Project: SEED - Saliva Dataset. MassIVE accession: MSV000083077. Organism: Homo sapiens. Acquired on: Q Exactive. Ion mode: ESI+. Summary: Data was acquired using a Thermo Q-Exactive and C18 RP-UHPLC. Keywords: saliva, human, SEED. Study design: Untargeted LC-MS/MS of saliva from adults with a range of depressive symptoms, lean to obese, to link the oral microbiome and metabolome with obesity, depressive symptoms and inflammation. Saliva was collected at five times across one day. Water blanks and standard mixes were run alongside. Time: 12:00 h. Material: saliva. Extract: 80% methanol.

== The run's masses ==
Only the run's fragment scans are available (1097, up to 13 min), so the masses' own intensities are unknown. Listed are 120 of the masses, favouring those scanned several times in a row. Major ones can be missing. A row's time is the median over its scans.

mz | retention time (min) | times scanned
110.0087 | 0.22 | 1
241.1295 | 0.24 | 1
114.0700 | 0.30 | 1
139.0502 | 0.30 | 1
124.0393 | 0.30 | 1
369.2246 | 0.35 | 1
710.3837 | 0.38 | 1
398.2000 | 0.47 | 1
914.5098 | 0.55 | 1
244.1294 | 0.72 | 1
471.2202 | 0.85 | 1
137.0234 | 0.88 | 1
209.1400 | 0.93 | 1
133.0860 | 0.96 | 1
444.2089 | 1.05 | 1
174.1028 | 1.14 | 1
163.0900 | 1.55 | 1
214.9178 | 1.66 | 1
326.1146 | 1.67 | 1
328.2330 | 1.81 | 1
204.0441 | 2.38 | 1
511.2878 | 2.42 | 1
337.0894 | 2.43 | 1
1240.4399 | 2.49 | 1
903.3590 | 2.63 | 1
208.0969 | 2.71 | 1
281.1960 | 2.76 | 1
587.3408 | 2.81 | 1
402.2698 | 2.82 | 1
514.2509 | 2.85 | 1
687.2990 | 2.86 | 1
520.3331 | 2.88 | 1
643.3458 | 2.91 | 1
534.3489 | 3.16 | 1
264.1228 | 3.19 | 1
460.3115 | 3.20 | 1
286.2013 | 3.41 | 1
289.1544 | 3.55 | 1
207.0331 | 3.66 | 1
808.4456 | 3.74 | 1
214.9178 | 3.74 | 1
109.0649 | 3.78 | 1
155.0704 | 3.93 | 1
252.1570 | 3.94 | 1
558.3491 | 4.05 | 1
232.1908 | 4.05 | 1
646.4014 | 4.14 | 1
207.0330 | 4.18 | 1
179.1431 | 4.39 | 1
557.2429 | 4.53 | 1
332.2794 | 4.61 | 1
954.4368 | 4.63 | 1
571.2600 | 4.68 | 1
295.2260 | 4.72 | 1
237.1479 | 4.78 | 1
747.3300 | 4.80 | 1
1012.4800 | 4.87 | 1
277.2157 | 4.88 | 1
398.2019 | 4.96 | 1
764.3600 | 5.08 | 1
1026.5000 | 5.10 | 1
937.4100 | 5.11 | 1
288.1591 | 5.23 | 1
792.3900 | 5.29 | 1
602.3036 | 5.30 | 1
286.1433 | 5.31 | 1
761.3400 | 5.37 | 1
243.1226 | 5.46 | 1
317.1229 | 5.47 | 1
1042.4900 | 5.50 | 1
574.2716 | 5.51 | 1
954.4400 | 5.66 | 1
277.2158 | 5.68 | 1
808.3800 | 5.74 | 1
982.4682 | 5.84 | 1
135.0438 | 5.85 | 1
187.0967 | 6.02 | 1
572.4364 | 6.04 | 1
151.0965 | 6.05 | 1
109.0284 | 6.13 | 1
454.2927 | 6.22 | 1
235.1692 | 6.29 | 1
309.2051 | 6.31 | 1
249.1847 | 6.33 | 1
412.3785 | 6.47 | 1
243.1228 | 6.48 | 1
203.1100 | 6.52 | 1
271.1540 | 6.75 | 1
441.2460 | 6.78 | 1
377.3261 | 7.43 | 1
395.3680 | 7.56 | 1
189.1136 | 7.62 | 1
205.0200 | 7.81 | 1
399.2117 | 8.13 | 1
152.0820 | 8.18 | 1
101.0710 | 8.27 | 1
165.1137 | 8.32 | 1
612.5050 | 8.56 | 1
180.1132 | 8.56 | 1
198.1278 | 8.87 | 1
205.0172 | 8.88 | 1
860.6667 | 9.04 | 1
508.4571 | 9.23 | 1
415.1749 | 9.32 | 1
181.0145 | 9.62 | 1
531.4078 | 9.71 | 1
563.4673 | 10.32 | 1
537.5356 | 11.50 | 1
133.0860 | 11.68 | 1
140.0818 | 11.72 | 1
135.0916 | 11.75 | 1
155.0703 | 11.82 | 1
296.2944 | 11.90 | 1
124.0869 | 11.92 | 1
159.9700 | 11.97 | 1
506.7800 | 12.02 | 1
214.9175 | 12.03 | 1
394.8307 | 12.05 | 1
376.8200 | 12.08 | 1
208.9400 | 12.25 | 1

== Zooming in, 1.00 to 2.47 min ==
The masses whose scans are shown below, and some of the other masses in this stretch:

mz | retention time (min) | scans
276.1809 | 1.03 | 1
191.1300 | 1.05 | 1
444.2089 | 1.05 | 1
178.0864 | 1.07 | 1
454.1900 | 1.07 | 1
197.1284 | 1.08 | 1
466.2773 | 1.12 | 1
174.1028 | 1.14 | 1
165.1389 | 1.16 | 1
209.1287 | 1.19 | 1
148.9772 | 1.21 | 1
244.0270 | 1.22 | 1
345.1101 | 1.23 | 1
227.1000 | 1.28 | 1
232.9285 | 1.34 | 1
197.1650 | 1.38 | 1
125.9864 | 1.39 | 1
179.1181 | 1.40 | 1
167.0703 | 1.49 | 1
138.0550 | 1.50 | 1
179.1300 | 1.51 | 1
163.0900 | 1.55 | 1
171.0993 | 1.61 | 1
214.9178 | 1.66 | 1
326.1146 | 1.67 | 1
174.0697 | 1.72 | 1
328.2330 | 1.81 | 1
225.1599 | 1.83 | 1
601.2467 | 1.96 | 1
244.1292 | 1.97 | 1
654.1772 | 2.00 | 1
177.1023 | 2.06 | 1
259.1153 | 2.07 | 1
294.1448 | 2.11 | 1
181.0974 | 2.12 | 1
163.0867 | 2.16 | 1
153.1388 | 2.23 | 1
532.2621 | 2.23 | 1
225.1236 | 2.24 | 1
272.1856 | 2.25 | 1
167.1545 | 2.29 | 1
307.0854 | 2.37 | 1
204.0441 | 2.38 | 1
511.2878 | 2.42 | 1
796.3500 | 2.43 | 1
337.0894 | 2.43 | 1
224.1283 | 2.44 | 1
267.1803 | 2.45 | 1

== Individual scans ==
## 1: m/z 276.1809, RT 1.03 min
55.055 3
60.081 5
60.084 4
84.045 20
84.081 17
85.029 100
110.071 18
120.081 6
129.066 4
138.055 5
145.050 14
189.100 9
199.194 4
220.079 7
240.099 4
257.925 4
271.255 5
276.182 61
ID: CAR 6:0;O, C13H25NO5, [M+H]+; acylcarnitine by its class-specific fragments. Only the carbons, unsaturation and extra oxygens of the chain are known.
Peak formulas, by exact mass: 276.182 = C13H26NO5+ precursor; 145.050 = C6H9O4+; 138.055 = C7H8NO2+; 120.081 = C8H10N+; 85.029 = C4H5O2+; 84.081 = C5H10N+; 84.045 = C4H6NO+; 60.081 = C3H10N+

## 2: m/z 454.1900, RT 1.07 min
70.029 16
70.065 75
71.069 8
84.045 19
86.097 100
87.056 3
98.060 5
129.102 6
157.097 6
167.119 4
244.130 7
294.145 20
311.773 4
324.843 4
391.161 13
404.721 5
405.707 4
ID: Best ion formula, uncertain: C17H29N5NaO8+. This ion alone may not settle the call. (p = 0.61).
Peak formulas, by exact mass: 294.145 = C14H20N3O4+; 157.097 = C7H13N2O2+; 129.102 = C6H13N2O+; 98.060 = C5H8NO+; 86.097 = C5H12N+; 84.045 = C4H6NO+; 70.065 = C4H8N+; 70.029 = C3H4NO+

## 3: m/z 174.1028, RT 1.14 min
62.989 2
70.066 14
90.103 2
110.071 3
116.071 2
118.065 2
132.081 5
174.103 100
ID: Ion C10H12N3+, likely [M+H]+ of C10H11N3; structure open. (p = 0.90).
Structure candidates for C10H11N3 [M+H]+, most likely first: CNC(C)=C1C=NC2C#CC=CN12, p=0.42; 5-methyl-2-pyridin-3-yl-4,5-dihydropyrimidine, CC1C=NC(c2cccnc2)=NC1, p=0.12; 2-(1-azabicyclo[3.2.1]octan-4-ylidene)propanedinitrile, N#CC(C#N)=C1CCN2CCC1C2, p=0.08; 3-(1,5-dimethylimidazol-2-yl)pyridine, Cc1cnc(-c2cccnc2)n1C, p=0.03; other, p=0.35
Peak formulas, by exact mass: 174.103 = C10H12N3+ precursor; 132.081 = C9H10N+ (CH2N2 lost); 118.065 = C8H8N+ (C2H4N2 lost); 110.071 = C5H8N3+ (C5H4 lost); 70.066 = C4H8N+

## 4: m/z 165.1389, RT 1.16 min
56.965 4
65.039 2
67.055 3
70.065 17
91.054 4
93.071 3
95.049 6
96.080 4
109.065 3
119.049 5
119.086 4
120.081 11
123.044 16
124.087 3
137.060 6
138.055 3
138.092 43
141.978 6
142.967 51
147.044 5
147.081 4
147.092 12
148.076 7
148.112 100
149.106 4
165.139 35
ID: Ion formula C10H17N2+; adduct and structure open. (p = 0.97).
Peak formulas, by exact mass: 165.139 = C10H17N2+ precursor; 148.112 = C10H14N+ (NH3 lost); 120.081 = C8H10N+ (C2H7N lost); 119.086 = C9H11+ (CH6N2 lost); 70.065 = C4H8N+ (C6H9N lost)

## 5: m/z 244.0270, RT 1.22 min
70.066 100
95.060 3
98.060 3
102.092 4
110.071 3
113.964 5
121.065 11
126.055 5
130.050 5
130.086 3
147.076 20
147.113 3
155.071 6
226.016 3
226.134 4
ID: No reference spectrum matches. Candidate ion formulas, none certain: C9H10NO5S+ 0.84. The first would be C9H9NO5S as [M+H]+. Under C9H10NO5S+: assigned product ions: 130.050 C5H8NO3+, 126.055 C6H8NO2+, 121.065 C8H9O+, 113.964 C3NO2S+.

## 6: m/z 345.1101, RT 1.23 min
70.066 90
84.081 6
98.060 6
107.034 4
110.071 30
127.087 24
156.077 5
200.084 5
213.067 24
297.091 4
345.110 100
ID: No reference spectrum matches. No formula scored well. Neutral losses: C5H8O4 to 213.067. Small ions: 127.087 C6H11N2O+, 110.071 C5H8N3+, 98.060 C5H8NO+, 84.081 C5H10N+, 70.066 C4H8N+.

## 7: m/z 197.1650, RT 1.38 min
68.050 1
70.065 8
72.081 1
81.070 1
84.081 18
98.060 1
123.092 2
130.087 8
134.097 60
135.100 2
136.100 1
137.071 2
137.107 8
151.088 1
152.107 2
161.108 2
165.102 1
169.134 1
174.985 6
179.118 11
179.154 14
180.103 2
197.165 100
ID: Ion formula C11H21N2O+; adduct and structure open. (p = 0.98).
Peak formulas, by exact mass: 197.165 = C11H21N2O+ precursor; 179.154 = C11H19N2+ (H2O lost); 137.107 = C8H13N2+ (C3H8O lost); 134.097 = C9H12N+; 84.081 = C5H10N+; 70.065 = C4H8N+

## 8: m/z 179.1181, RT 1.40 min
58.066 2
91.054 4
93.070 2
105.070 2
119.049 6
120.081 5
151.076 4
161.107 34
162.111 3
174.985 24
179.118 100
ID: Ion formula C10H15N2O+; adduct and structure open. (p = 1.00).
Peak formulas, by exact mass: 179.118 = C10H15N2O+ precursor; 161.107 = C10H13N2+ (H2O lost); 120.081 = C8H10N+ (C2H5NO lost); 119.049 = C8H7O+ (C2H8N2 lost); 105.070 = C8H9+ (C2H6N2O lost); 93.070 = C7H9+ (C3H6N2O lost); 91.054 = C7H7+ (C3H8N2O lost); 58.066 = C3H8N+

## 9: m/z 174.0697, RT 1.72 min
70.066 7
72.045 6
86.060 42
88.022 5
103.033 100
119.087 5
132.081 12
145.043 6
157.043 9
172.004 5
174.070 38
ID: Level 4: C6H12N3OS+.
Peak formulas, by exact mass: 174.070 = C6H12N3OS+ precursor; 157.043 = C6H9N2OS+ (NH3 lost); 145.043 = C5H9N2OS+ (CH3N lost); 103.033 = C3H7N2S+ (C3H5NO lost); 88.022 = C3H6NS+ (C3H6N2O lost); 86.060 = C4H8NO+ (C2H4N2S lost); 72.045 = C3H6NO+; 70.066 = C4H8N+

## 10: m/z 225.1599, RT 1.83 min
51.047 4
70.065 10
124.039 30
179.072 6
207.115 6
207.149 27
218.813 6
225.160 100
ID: Ion formula C12H21N2O2+; adduct and structure open. (p = 0.91).
Peak formulas, by exact mass: 225.160 = C12H21N2O2+ precursor; 207.149 = C12H19N2O+ (H2O lost); 124.039 = C6H6NO2+; 70.065 = C4H8N+

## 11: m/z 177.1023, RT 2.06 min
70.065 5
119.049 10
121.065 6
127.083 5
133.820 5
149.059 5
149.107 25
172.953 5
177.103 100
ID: Ion C10H13N2O+, likely [M+H]+ of C10H12N2O; structure open. (p = 0.90).
Peak formulas, by exact mass: 177.103 = C10H13N2O+ precursor; 149.107 = C9H13N2+ (CO lost); 121.065 = C8H9O+ (C2H4N2 lost); 119.049 = C8H7O+ (C2H6N2 lost); 70.065 = C4H8N+

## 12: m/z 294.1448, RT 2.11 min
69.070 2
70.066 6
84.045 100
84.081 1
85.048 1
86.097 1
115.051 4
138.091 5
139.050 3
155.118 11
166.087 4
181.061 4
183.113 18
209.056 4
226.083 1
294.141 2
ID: Ion formula C14H20N3O4+; adduct and structure open. (p = 0.99).
Peak formulas, by exact mass: 209.056 = C9H9N2O4+ (C5H11N lost); 183.113 = C9H15N2O2+; 181.061 = C8H9N2O3+; 155.118 = C8H15N2O+; 138.091 = C8H12NO+; 84.045 = C4H6NO+; 70.066 = C4H8N+

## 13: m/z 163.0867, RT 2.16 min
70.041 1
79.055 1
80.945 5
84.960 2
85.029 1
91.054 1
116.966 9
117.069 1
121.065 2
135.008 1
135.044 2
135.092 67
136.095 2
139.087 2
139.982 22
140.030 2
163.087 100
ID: Ion formula C9H11N2O+; adduct and structure open. (p = 0.99).
Peak formulas, by exact mass: 163.087 = C9H11N2O+ precursor; 135.092 = C8H11N2+ (CO lost)

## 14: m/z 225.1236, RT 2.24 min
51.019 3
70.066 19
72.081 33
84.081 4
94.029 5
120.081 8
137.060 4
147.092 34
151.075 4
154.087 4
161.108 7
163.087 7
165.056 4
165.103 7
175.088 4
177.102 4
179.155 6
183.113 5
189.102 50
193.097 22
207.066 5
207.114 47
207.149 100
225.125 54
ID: Ion formula C11H17N2O3+; adduct and structure open. (p = 0.99).
Peak formulas, by exact mass: 225.125 = C11H17N2O3+ precursor; 207.114 = C11H15N2O2+ (H2O lost); 193.097 = C10H13N2O2+ (CH4O lost); 189.102 = C11H13N2O+ (2 H2O lost); 183.113 = C9H15N2O2+ (C2H2O lost); 177.102 = C10H13N2O+ (CH4O2 lost); 175.088 = C10H11N2O+; 165.103 = C9H13N2O+ (C2H4O2 lost); 165.056 = C9H9O3+ (C2H8N2 lost); 163.087 = C9H11N2O+ (C2H6O2 lost); 161.108 = C10H13N2+ (CH2O2 + H2O lost); 154.087 = C8H12NO2+ (C3H5NO lost); 147.092 = C9H11N2+ (C2H6O3 lost); 137.060 = C8H9O2+ (C3H8N2O lost); 120.081 = C8H10N+; 94.029 = C5H4NO+; 84.081 = C5H10N+; 72.081 = C4H10N+; 70.066 = C4H8N+

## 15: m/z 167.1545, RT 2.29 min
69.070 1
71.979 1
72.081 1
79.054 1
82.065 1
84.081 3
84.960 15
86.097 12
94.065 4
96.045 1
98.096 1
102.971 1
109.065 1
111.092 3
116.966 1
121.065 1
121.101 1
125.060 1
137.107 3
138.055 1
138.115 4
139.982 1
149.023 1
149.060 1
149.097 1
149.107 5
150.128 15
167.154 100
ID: Ion formula C10H19N2+; adduct and structure open. (p = 0.97).
Peak formulas, by exact mass: 167.154 = C10H19N2+ precursor; 150.128 = C10H16N+ (NH3 lost); 137.107 = C8H13N2+ (C2H6 lost); 121.101 = C9H13+ (CH6N2 lost); 111.092 = C6H11N2+ (C4H8 lost); 94.065 = C6H8N+ (C4H11N lost); 86.097 = C5H12N+ (C5H7N lost); 84.081 = C5H10N+ (C5H9N lost); 82.065 = C5H8N+ (C5H11N lost); 79.054 = C6H7+ (C4H12N2 lost); 72.081 = C4H10N+ (C6H9N lost); 69.070 = C5H9+ (C5H10N2 lost)

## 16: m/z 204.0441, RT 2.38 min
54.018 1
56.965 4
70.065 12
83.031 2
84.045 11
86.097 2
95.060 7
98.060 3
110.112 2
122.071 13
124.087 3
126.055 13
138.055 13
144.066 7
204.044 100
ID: Ion formula C6H10N3O3S+; adduct and structure open. This ion alone may not settle the call. (p = 0.93).
Peak formulas, by exact mass: 204.044 = C6H10N3O3S+ precursor; 144.066 = C6H10NO3+ (N2S lost); 126.055 = C6H8NO2+ (H2N2OS lost); 124.087 = C6H10N3+ (SO3 lost); 122.071 = C6H8N3+ (H2O3S lost); 98.060 = C5H8NO+; 95.060 = C5H7N2+; 84.045 = C4H6NO+; 70.065 = C4H8N+

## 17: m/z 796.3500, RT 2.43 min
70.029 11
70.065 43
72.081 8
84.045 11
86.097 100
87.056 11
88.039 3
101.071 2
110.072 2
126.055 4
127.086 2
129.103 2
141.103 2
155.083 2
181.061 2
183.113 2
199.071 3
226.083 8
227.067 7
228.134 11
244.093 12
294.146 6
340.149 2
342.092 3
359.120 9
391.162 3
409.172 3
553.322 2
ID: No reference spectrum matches. No formula scored well. Small ions: 87.056 C3H7N2O+, 86.097 C5H12N+, 84.045 C4H6NO+, 72.081 C4H10N+, 70.065 C4H8N+, 70.029 C3H4NO+.

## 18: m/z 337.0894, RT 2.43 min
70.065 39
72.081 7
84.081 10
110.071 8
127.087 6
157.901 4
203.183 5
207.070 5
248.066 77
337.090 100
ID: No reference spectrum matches. Candidate ion formulas, none certain: C12H13N6O6+ 0.08. Small ions: 127.087 C6H11N2O+, 110.071 C5H8N3+, 84.081 C5H10N+, 72.081 C4H10N+, 70.065 C4H8N+.

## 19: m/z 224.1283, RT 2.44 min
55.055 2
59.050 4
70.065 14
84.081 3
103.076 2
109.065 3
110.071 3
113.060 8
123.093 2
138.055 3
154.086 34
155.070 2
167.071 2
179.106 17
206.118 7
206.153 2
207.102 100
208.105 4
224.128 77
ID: Ion formula C12H18NO3+; adduct and structure open. (p = 0.97).
Peak formulas, by exact mass: 224.128 = C12H18NO3+ precursor; 207.102 = C12H15O3+ (NH3 lost); 206.118 = C12H16NO2+ (H2O lost); 179.106 = C11H15O2+ (CH3NO lost); 154.086 = C8H12NO2+ (C4H6O lost); 113.060 = C6H9O2+; 70.065 = C4H8N+

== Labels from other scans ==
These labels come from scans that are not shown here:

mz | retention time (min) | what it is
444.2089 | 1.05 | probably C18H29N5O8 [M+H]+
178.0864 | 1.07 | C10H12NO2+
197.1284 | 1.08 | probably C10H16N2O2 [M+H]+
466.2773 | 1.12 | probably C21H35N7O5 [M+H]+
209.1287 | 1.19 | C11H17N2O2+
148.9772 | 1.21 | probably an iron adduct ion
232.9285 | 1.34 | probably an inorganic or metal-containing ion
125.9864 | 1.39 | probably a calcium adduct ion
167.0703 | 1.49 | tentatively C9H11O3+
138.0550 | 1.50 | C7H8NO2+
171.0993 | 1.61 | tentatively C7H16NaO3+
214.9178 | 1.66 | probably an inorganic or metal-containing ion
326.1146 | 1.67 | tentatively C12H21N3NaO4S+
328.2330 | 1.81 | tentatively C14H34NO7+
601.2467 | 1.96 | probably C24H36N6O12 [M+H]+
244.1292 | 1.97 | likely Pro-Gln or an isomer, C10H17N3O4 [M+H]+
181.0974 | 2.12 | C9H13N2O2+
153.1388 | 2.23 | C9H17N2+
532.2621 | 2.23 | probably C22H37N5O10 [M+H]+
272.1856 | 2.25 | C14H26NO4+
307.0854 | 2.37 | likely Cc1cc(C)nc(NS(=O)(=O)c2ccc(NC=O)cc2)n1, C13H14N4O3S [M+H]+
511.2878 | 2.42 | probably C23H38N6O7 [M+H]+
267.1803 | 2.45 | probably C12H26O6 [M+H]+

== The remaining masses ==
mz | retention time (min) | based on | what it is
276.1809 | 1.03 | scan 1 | CAR 6:0;O, C13H25NO5 [M+H]+
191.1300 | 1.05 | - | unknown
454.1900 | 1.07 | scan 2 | tentatively C17H29N5NaO8+
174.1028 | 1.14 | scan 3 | probably C10H11N3 [M+H]+
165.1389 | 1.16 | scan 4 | C10H17N2+
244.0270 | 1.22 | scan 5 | unknown
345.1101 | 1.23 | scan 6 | unknown
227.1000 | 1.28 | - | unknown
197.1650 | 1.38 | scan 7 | C11H21N2O+
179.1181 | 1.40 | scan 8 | C10H15N2O+
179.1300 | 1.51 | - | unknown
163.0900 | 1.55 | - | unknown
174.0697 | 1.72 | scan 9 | C6H12N3OS+
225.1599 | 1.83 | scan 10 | C12H21N2O2+
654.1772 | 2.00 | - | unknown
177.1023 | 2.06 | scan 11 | probably C10H12N2O [M+H]+
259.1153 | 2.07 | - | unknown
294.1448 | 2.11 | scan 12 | C14H20N3O4+
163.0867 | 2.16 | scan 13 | C9H11N2O+
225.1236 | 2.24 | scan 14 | C11H17N2O3+
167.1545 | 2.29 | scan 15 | C10H19N2+
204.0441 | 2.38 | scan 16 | probably C6H10N3O3S+
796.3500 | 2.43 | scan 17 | unknown
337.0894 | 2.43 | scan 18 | unknown
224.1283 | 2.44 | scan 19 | C12H18NO3+